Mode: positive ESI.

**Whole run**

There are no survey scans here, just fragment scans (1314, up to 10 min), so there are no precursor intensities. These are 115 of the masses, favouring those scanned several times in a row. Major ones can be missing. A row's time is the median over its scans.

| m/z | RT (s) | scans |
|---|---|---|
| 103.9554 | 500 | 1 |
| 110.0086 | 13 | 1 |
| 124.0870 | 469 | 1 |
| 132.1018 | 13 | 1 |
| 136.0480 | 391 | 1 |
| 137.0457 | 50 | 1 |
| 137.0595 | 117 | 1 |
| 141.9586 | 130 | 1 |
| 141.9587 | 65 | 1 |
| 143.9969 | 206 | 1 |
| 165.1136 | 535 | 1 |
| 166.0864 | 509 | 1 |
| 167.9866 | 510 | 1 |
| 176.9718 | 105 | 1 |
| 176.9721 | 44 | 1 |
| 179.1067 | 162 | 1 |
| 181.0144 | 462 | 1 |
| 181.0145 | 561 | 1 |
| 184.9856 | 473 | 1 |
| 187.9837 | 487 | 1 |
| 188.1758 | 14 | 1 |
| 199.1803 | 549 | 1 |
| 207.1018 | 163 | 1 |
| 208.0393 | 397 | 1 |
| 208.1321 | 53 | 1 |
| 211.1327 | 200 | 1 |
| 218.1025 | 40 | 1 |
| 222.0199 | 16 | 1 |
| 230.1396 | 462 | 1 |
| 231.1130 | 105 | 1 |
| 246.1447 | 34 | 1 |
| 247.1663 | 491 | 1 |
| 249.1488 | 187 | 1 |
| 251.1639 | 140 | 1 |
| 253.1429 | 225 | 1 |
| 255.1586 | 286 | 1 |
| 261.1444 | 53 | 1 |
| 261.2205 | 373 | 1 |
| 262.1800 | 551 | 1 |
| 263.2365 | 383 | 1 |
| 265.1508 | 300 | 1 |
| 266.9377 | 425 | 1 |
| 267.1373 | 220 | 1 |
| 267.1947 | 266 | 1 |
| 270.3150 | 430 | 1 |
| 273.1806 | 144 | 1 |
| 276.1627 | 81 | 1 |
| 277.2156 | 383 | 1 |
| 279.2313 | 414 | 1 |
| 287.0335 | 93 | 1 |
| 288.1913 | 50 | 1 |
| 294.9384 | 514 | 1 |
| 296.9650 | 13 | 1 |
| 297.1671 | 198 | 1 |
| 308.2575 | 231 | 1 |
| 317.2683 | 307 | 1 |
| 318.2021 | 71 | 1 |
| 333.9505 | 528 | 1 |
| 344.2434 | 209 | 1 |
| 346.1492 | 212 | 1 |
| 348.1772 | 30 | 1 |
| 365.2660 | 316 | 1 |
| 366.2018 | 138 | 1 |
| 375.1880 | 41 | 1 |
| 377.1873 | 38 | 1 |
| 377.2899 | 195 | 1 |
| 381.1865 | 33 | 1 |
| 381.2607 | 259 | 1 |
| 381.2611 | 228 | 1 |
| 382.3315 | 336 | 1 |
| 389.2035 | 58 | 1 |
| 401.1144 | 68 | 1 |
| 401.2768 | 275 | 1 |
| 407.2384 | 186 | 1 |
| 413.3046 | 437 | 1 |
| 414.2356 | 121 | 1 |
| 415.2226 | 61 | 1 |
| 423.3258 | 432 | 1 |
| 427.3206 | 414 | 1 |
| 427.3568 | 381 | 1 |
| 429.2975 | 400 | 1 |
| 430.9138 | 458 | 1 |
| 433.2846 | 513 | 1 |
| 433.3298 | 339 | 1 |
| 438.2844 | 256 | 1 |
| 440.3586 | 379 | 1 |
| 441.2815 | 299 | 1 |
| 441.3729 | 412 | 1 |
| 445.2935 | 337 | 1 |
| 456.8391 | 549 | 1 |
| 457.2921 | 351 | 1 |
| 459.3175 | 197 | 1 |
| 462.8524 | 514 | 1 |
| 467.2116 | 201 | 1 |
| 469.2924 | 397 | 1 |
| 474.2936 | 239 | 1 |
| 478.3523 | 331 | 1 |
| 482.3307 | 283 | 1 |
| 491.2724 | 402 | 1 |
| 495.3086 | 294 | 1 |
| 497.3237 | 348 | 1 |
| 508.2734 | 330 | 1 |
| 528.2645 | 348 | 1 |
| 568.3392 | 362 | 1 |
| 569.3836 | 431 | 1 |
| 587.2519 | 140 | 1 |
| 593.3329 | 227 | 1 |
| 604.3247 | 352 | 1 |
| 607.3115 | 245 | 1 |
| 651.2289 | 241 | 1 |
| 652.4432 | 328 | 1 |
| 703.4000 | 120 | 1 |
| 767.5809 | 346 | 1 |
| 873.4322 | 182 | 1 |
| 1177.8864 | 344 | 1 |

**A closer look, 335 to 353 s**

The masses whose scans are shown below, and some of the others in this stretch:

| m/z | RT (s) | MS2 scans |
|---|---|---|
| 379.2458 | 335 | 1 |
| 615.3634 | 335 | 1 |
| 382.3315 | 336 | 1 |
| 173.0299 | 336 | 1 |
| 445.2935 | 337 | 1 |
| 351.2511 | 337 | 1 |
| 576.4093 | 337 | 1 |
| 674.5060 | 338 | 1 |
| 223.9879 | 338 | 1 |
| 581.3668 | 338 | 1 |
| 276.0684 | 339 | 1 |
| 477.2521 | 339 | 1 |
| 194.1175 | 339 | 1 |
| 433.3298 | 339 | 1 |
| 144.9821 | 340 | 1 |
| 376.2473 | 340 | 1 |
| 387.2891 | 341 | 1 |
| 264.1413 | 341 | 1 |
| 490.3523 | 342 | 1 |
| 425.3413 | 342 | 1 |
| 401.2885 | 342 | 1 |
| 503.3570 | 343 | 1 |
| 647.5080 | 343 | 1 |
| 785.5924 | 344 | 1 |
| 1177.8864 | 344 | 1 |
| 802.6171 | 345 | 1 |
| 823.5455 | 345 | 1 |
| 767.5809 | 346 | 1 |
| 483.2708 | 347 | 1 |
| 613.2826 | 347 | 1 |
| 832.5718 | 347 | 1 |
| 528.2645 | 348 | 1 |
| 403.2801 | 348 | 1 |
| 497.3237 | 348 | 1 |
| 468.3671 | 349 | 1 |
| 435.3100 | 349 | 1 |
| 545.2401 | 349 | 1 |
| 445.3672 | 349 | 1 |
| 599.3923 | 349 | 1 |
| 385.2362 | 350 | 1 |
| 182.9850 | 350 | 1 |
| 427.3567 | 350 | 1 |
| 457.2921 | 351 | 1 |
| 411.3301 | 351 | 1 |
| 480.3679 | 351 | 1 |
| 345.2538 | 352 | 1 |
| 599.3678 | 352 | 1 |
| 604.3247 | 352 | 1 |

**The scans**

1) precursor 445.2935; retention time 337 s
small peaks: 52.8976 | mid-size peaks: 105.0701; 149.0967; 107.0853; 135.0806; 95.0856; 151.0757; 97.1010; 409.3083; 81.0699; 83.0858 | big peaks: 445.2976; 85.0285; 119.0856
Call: Best ion formula, uncertain: C27H41O5+. Another ion of the same compound would help confirm this.
Fragment ions:
  445.2976 precursor
  151.0757 C9H11O2+
  149.0967 C10H13O+
  135.0806 C9H11O+
  119.0856 C9H11+
  107.0853 C8H11+
  105.0701 C8H9+
  97.1010 C7H13+
  95.0856 C7H11+
  85.0285 C4H5O2+
  83.0858 C6H11+
  81.0699 C6H9+

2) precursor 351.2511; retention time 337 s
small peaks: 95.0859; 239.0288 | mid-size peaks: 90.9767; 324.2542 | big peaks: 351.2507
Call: Best ion formula, uncertain: C19H36NaO4+. Another ion of the same compound would help confirm this.

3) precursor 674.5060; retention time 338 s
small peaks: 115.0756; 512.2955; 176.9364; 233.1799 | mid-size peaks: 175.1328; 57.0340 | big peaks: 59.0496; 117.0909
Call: [M+NH4]+ of C33H68O12, probably PPG (11), CC(O)COC(C)COC(C)COC(C)COC(C)COC(C)COC(C)COC(C)COC(C)COC(C)COC(C)CO. Likely class: Organooxygen compounds.
Candidates for C33H68O12 [M+NH4]+, with the chance of each:
  0.82 PPG (11), CC(O)COC(C)COC(C)COC(C)COC(C)COC(C)COC(C)COC(C)COC(C)COC(C)COC(C)CO
  0.18 other
Fragment ions:
  175.1328 C9H19O3+
  117.0909 C6H13O2+
  115.0756 C6H11O2+
  59.0496 C3H7O+
  57.0340 C3H5O+

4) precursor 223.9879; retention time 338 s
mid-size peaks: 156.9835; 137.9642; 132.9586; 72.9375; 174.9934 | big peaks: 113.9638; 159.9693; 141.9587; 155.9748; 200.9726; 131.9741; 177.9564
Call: Likely inorganic or metal-containing ion.

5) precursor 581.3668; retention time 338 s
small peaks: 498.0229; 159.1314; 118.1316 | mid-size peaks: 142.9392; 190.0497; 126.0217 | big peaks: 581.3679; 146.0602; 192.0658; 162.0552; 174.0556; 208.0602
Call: Ion formula C30H54NaO9+; adduct and structure open. Another ion of the same compound would help confirm this. Much of the strong signal is not assigned to this ion.

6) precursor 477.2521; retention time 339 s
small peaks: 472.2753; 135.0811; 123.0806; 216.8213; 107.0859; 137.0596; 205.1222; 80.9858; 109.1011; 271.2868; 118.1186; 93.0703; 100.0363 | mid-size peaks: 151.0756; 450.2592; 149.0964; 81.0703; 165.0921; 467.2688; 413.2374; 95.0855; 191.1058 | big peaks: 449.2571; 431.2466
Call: Mass differences fit CO to 449.2571, CH2O2 to 431.2466. Low-mass fragments fit 149.0964 C10H13O+, 95.0855 C7H11+, 81.0703 C6H9+.

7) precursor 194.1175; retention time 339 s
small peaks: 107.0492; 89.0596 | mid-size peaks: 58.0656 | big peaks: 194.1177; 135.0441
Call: Tentatively (4-carboxyphenyl)methyl-trimethylazanium, C[N+](C)(C)Cc1ccc(C(=O)O)cc1 (C11H16NO2, [M]+).
Candidates for C11H16NO2 [M]+, with the chance of each:
  0.58 (4-carboxyphenyl)methyl-trimethylazanium, C[N+](C)(C)Cc1ccc(C(=O)O)cc1
  0.06 (3-carboxyphenyl)methyl-trimethylazanium, C[N+](C)(C)Cc1cccc(C(=O)O)c1
  0.36 other
Fragment ions:
  194.1177 precursor
  135.0441 C8H7O2+ (loss of C3H9N)
  107.0492 C7H7O+ (loss of C4H9NO)
  58.0656 C3H8N+

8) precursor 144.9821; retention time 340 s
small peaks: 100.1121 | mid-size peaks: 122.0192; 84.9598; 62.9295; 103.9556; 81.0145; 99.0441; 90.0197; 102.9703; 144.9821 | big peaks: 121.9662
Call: Likely inorganic or metal-containing ion.

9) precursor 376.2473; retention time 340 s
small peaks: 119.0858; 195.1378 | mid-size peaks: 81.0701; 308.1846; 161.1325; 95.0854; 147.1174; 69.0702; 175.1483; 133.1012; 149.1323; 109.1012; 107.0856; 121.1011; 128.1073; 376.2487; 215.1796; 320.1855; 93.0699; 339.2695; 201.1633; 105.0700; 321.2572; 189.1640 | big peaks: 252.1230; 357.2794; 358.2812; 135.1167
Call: Ion formula C22H34NO4+; adduct and structure open. A better scan would help confirm this.
Fragment ions:
  376.2487 precursor
  320.1855 C18H26NO4+ (loss of C4H8)
  308.1846 C17H26NO4+ (loss of C5H8)
  252.1230 C13H18NO4+
  215.1796 C16H23+
  201.1633 C15H21+
  195.1378 C12H19O2+
  189.1640 C14H21+
  175.1483 C13H19+
  161.1325 C12H17+
  149.1323 C11H17+
  147.1174 C11H15+
  135.1167 C10H15+
  133.1012 C10H13+
  128.1073 C7H14NO+
  121.1011 C9H13+
  119.0858 C9H11+
  109.1012 C8H13+
  107.0856 C8H11+
  105.0700 C8H9+
  95.0854 C7H11+
  93.0699 C7H9+
  81.0701 C6H9+
  69.0702 C5H9+

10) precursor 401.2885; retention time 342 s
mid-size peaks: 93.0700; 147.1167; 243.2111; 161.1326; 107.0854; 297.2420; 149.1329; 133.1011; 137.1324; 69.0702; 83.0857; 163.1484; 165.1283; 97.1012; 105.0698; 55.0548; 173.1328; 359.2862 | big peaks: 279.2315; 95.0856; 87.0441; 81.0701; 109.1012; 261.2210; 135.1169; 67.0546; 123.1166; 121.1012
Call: Best ion formula, uncertain: C22H41O6+.
Fragment ions:
  297.2420 C18H33O3+
  279.2315 C18H31O2+
  173.1328 C13H17+
  165.1283 C11H17O+
  163.1484 C12H19+
  161.1326 C12H17+
  149.1329 C11H17+
  147.1167 C11H15+
  137.1324 C10H17+
  135.1169 C10H15+
  133.1011 C10H13+
  123.1166 C9H15+
  121.1012 C9H13+
  109.1012 C8H13+
  107.0854 C8H11+
  105.0698 C8H9+
  97.1012 C7H13+
  95.0856 C7H11+
  93.0700 C7H9+
  87.0441 C4H7O2+
  83.0857 C6H11+
  81.0701 C6H9+
  69.0702 C5H9+
  67.0546 C5H7+
  55.0548 C4H7+

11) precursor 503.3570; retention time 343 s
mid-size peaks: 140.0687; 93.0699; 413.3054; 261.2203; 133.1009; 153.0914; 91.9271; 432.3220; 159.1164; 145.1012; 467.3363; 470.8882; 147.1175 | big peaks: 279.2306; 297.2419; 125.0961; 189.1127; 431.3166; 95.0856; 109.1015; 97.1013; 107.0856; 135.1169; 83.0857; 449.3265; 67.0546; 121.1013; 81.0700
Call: Likely formula C27H50O8 ([M+H]+, ion C27H51O8+).
Fragment ions:
  467.3363 C27H47O6+ (loss of 2 H2O)
  449.3265 C27H45O5+ (loss of 3 H2O)
  431.3166 C27H43O4+
  413.3054 C27H41O3+
  297.2419 C18H33O3+
  279.2306 C18H31O2+
  261.2203 C18H29O+
  189.1127 C9H17O4+
  159.1164 C12H15+
  153.0914 C9H13O2+
  147.1175 C11H15+
  145.1012 C11H13+
  135.1169 C10H15+
  133.1009 C10H13+
  125.0961 C8H13O+
  121.1013 C9H13+
  109.1015 C8H13+
  107.0856 C8H11+
  97.1013 C7H13+
  95.0856 C7H11+
  93.0699 C7H9+
  83.0857 C6H11+
  81.0700 C6H9+
  67.0546 C5H7+

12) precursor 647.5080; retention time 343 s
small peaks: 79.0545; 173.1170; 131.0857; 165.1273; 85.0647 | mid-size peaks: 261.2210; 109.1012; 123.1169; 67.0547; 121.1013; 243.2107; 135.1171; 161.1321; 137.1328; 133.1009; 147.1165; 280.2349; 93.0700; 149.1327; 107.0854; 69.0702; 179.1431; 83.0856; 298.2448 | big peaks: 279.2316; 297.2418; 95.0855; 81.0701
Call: Best ion formula, uncertain: C36H71O9+. Another ion of the same compound would help confirm this.
Fragment ions:
  297.2418 C18H33O3+
  279.2316 C18H31O2+
  261.2210 C18H29O+
  243.2107 C18H27+
  179.1431 C12H19O+
  173.1170 C9H17O3+
  161.1321 C12H17+
  149.1327 C11H17+
  147.1165 C11H15+
  137.1328 C10H17+
  135.1171 C10H15+
  133.1009 C10H13+
  131.0857 C10H11+
  123.1169 C9H15+
  121.1013 C9H13+
  109.1012 C8H13+
  107.0854 C8H11+
  95.0855 C7H11+
  93.0700 C7H9+
  83.0856 C6H11+
  81.0701 C6H9+
  79.0545 C6H7+
  69.0702 C5H9+
  67.0547 C5H7+

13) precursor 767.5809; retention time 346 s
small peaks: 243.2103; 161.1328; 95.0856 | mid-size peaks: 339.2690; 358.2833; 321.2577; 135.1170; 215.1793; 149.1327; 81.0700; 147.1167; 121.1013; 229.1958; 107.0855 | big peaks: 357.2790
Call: [M+H]+ of C48H78O7; a weak lead is CC(CCC(=O)OC1CCC2(C)C(CCC3C2CC(O)C2(C)C(C(C)CCC(=O)O)CCC32)C1)C1CCC2C3CCC4CC(O)CCC4(C)C3CC(O)C12C or something close to it. Likely class: Steroids and steroid derivatives.
Fragment ions:
  357.2790 C24H37O2+
  339.2690 C24H35O+
  321.2577 C24H33+
  243.2103 C18H27+
  229.1958 C17H25+
  215.1793 C16H23+
  161.1328 C12H17+
  149.1327 C11H17+
  147.1167 C11H15+
  135.1170 C10H15+
  121.1013 C9H13+
  107.0855 C8H11+
  95.0856 C7H11+
  81.0700 C6H9+

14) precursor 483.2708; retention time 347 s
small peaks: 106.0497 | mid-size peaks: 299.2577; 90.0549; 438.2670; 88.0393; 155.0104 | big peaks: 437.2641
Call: Best ion formula, uncertain: C22H44O9P+. A better scan would help confirm this.

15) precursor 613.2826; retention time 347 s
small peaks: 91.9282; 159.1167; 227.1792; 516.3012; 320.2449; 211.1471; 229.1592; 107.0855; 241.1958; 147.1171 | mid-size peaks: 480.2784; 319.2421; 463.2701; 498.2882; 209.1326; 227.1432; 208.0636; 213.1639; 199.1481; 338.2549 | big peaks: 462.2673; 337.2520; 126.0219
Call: Ion formula C26H49N2O10S2+; adduct and structure open. Likely class: Steroids and steroid derivatives.
Fragment ions:
  480.2784 C22H42NO10+
  227.1792 C17H23+
  227.1432 C16H19O+
  213.1639 C16H21+
  208.0636 C7H14NO4S+
  199.1481 C15H19+
  159.1167 C12H15+
  126.0219 C2H8NO3S+

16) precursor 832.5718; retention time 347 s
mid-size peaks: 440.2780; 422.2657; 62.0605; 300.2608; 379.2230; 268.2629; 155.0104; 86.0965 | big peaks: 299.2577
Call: Low-mass fragments fit 86.0965 C5H12N+, 62.0605 C2H8NO+.

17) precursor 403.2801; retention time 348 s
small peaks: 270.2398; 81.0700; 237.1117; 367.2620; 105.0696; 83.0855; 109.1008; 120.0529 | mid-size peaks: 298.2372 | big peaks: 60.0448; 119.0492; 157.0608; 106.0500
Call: Likely formula C20H38N2O6 ([M+H]+, ion C20H39N2O6+).
Candidates for C20H38N2O6 [M+H]+, with the chance of each:
  0.15 CCCCCCCCCCCCCC(=O)NC(CO)C(=O)NC(CO)C(=O)O (in silico)
  0.03 CC(C)CCCCCCCCCCC(=O)NC(CO)C(=O)NC(CO)C(=O)O (in silico)
  0.82 other
Fragment ions:
  298.2372 C17H32NO3+
  157.0608 C6H9N2O3+
  119.0492 C8H7O+
  106.0500 C3H8NO3+
  81.0700 C6H9+
  60.0448 C2H6NO+

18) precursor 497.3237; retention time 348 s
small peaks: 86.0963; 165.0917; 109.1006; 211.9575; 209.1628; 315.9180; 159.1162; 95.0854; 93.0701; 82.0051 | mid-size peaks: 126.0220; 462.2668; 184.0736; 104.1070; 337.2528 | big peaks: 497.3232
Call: Low-mass fragments fit 165.0917 C10H13O2+, 159.1162 C12H15+, 109.1006 C8H13+, 104.1070 C5H14NO+, 95.0854 C7H11+, 93.0701 C7H9+, 86.0963 C5H12N+.

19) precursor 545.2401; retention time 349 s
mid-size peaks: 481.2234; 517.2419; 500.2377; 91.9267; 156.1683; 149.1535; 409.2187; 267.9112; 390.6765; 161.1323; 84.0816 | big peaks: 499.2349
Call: Mass differences fit CH2O2 to 499.2349, CH2O2 + H2O to 481.2234. Low-mass fragments fit 161.1323 C12H17+, 84.0816 C5H10N+.

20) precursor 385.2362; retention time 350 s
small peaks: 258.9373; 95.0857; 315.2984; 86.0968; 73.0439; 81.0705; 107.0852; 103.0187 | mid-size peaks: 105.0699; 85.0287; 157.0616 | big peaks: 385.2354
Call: Low-mass fragments fit 107.0852 C8H11+, 105.0699 C8H9+, 95.0857 C7H11+, 86.0968 C5H12N+, 85.0287 C4H5O2+, 81.0705 C6H9+.

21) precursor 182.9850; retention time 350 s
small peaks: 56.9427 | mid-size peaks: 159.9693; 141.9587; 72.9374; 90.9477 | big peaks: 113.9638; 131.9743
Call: Likely inorganic or metal-containing ion.

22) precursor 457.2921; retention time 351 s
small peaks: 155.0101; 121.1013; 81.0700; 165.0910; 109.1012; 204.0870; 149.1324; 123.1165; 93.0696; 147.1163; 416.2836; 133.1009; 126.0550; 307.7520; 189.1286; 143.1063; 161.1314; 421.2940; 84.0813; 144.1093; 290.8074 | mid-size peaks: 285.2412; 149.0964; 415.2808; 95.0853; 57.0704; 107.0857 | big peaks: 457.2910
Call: Likely formula C26H42O5 ([M+Na]+, ion C26H42NaO5+).
Fragment ions:
  457.2910 precursor
  415.2808 C24H40NaO4+ (loss of C2H2O)
  285.2412 C17H33O3+
  165.0910 C10H13O2+
  149.1324 C11H17+
  149.0964 C10H13O+
  147.1163 C11H15+
  143.1063 C8H15O2+
  133.1009 C10H13+
  123.1165 C9H15+
  121.1013 C9H13+
  109.1012 C8H13+
  107.0857 C8H11+
  95.0853 C7H11+
  93.0696 C7H9+
  81.0700 C6H9+
  57.0704 C4H9+

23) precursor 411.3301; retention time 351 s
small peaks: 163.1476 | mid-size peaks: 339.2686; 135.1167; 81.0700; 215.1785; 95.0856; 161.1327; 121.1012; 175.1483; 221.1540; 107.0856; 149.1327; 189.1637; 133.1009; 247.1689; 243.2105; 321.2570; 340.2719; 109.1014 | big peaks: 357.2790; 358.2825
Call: Ion formula C24H44NO4+; adduct and structure open. Likely class: Steroids and steroid derivatives. The selected precursor is its M+1 isotope peak.

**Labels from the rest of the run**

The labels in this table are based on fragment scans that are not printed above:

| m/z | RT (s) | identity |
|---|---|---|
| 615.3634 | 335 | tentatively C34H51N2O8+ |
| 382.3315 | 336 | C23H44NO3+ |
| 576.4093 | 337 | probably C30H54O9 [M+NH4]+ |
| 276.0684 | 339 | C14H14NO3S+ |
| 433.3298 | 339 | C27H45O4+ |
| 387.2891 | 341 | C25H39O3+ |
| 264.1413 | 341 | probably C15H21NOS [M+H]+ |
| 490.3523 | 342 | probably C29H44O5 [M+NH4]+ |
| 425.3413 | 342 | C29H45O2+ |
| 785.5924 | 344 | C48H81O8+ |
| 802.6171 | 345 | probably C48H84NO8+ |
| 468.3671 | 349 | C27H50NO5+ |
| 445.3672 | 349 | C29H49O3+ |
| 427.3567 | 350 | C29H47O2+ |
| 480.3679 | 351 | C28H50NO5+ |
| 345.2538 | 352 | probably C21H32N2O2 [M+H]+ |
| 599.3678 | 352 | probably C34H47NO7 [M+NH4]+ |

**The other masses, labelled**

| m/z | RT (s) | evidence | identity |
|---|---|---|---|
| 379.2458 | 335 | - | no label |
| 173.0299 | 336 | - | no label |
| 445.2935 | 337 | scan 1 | tentatively C27H41O5+ |
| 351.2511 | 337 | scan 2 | tentatively C19H36NaO4+ |
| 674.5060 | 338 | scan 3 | likely PPG (11), C33H68O12 [M+NH4]+, usually a lab contaminant |
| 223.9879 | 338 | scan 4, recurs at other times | probably an inorganic or metal-containing ion (perhaps background, or a peak's tail) |
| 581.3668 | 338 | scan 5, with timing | probably [M+Na]+ of the molecule that gives 576.4093 (C30H54O9) |
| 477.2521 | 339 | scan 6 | no label |
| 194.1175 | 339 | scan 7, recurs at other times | tentatively (4-carboxyphenyl)methyl-trimethylazanium, C11H16NO2 [M]+, usually a lab contaminant (perhaps background, or a peak's tail) |
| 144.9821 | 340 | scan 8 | probably an inorganic or metal-containing ion |
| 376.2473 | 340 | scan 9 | probably C22H34NO4+ |
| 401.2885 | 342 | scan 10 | tentatively C22H41O6+ |
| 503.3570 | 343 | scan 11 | probably C27H50O8 [M+H]+ |
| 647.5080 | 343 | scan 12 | tentatively C36H71O9+ |
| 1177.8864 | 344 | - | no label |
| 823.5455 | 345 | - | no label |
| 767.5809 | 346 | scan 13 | tentatively CC(CCC(=O)OC1CCC2(C)C(CCC3C2CC(O)C2(C)C(C(C)CCC(=O)O)CCC32)C1)C1CCC2C3CCC4CC(O)CCC4(C)C3CC(O)C12C or an isomer, C48H78O7 [M+H]+ |
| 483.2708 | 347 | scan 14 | tentatively C22H44O9P+ |
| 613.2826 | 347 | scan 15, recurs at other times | C26H49N2O10S2+ (perhaps background, or a peak's tail) |
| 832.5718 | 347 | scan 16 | no label |
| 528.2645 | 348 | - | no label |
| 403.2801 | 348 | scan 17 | probably C20H38N2O6 [M+H]+ |
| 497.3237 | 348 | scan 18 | no label |
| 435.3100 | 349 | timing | probably [M+H]+ of the molecule that gives 457.2921 (C26H42O5) |
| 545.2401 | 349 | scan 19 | no label |
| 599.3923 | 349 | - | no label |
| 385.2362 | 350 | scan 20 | no label |
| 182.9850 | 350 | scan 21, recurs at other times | probably an inorganic or metal-containing ion (perhaps background, or a peak's tail) |
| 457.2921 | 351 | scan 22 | probably C26H42O5 [M+Na]+ |
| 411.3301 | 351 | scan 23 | perhaps an isotope peak of C24H44NO4+ |
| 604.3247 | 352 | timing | probably [M+Na]+ of the molecule that gives 599.3678 (C34H47NO7) |

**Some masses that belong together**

- At 337 s, 2 masses probably come from one molecule, C30H54O9: 576.4093 [M+NH4]+ and 581.3668 [M+Na]+.
- At 351 s, 2 masses probably come from one molecule, C26H42O5: 457.2921 [M+Na]+ and 435.3100 [M+H]+.
- At 352 s, 2 masses probably come from one molecule, C34H47NO7: 599.3678 [M+NH4]+ and 604.3247 [M+Na]+.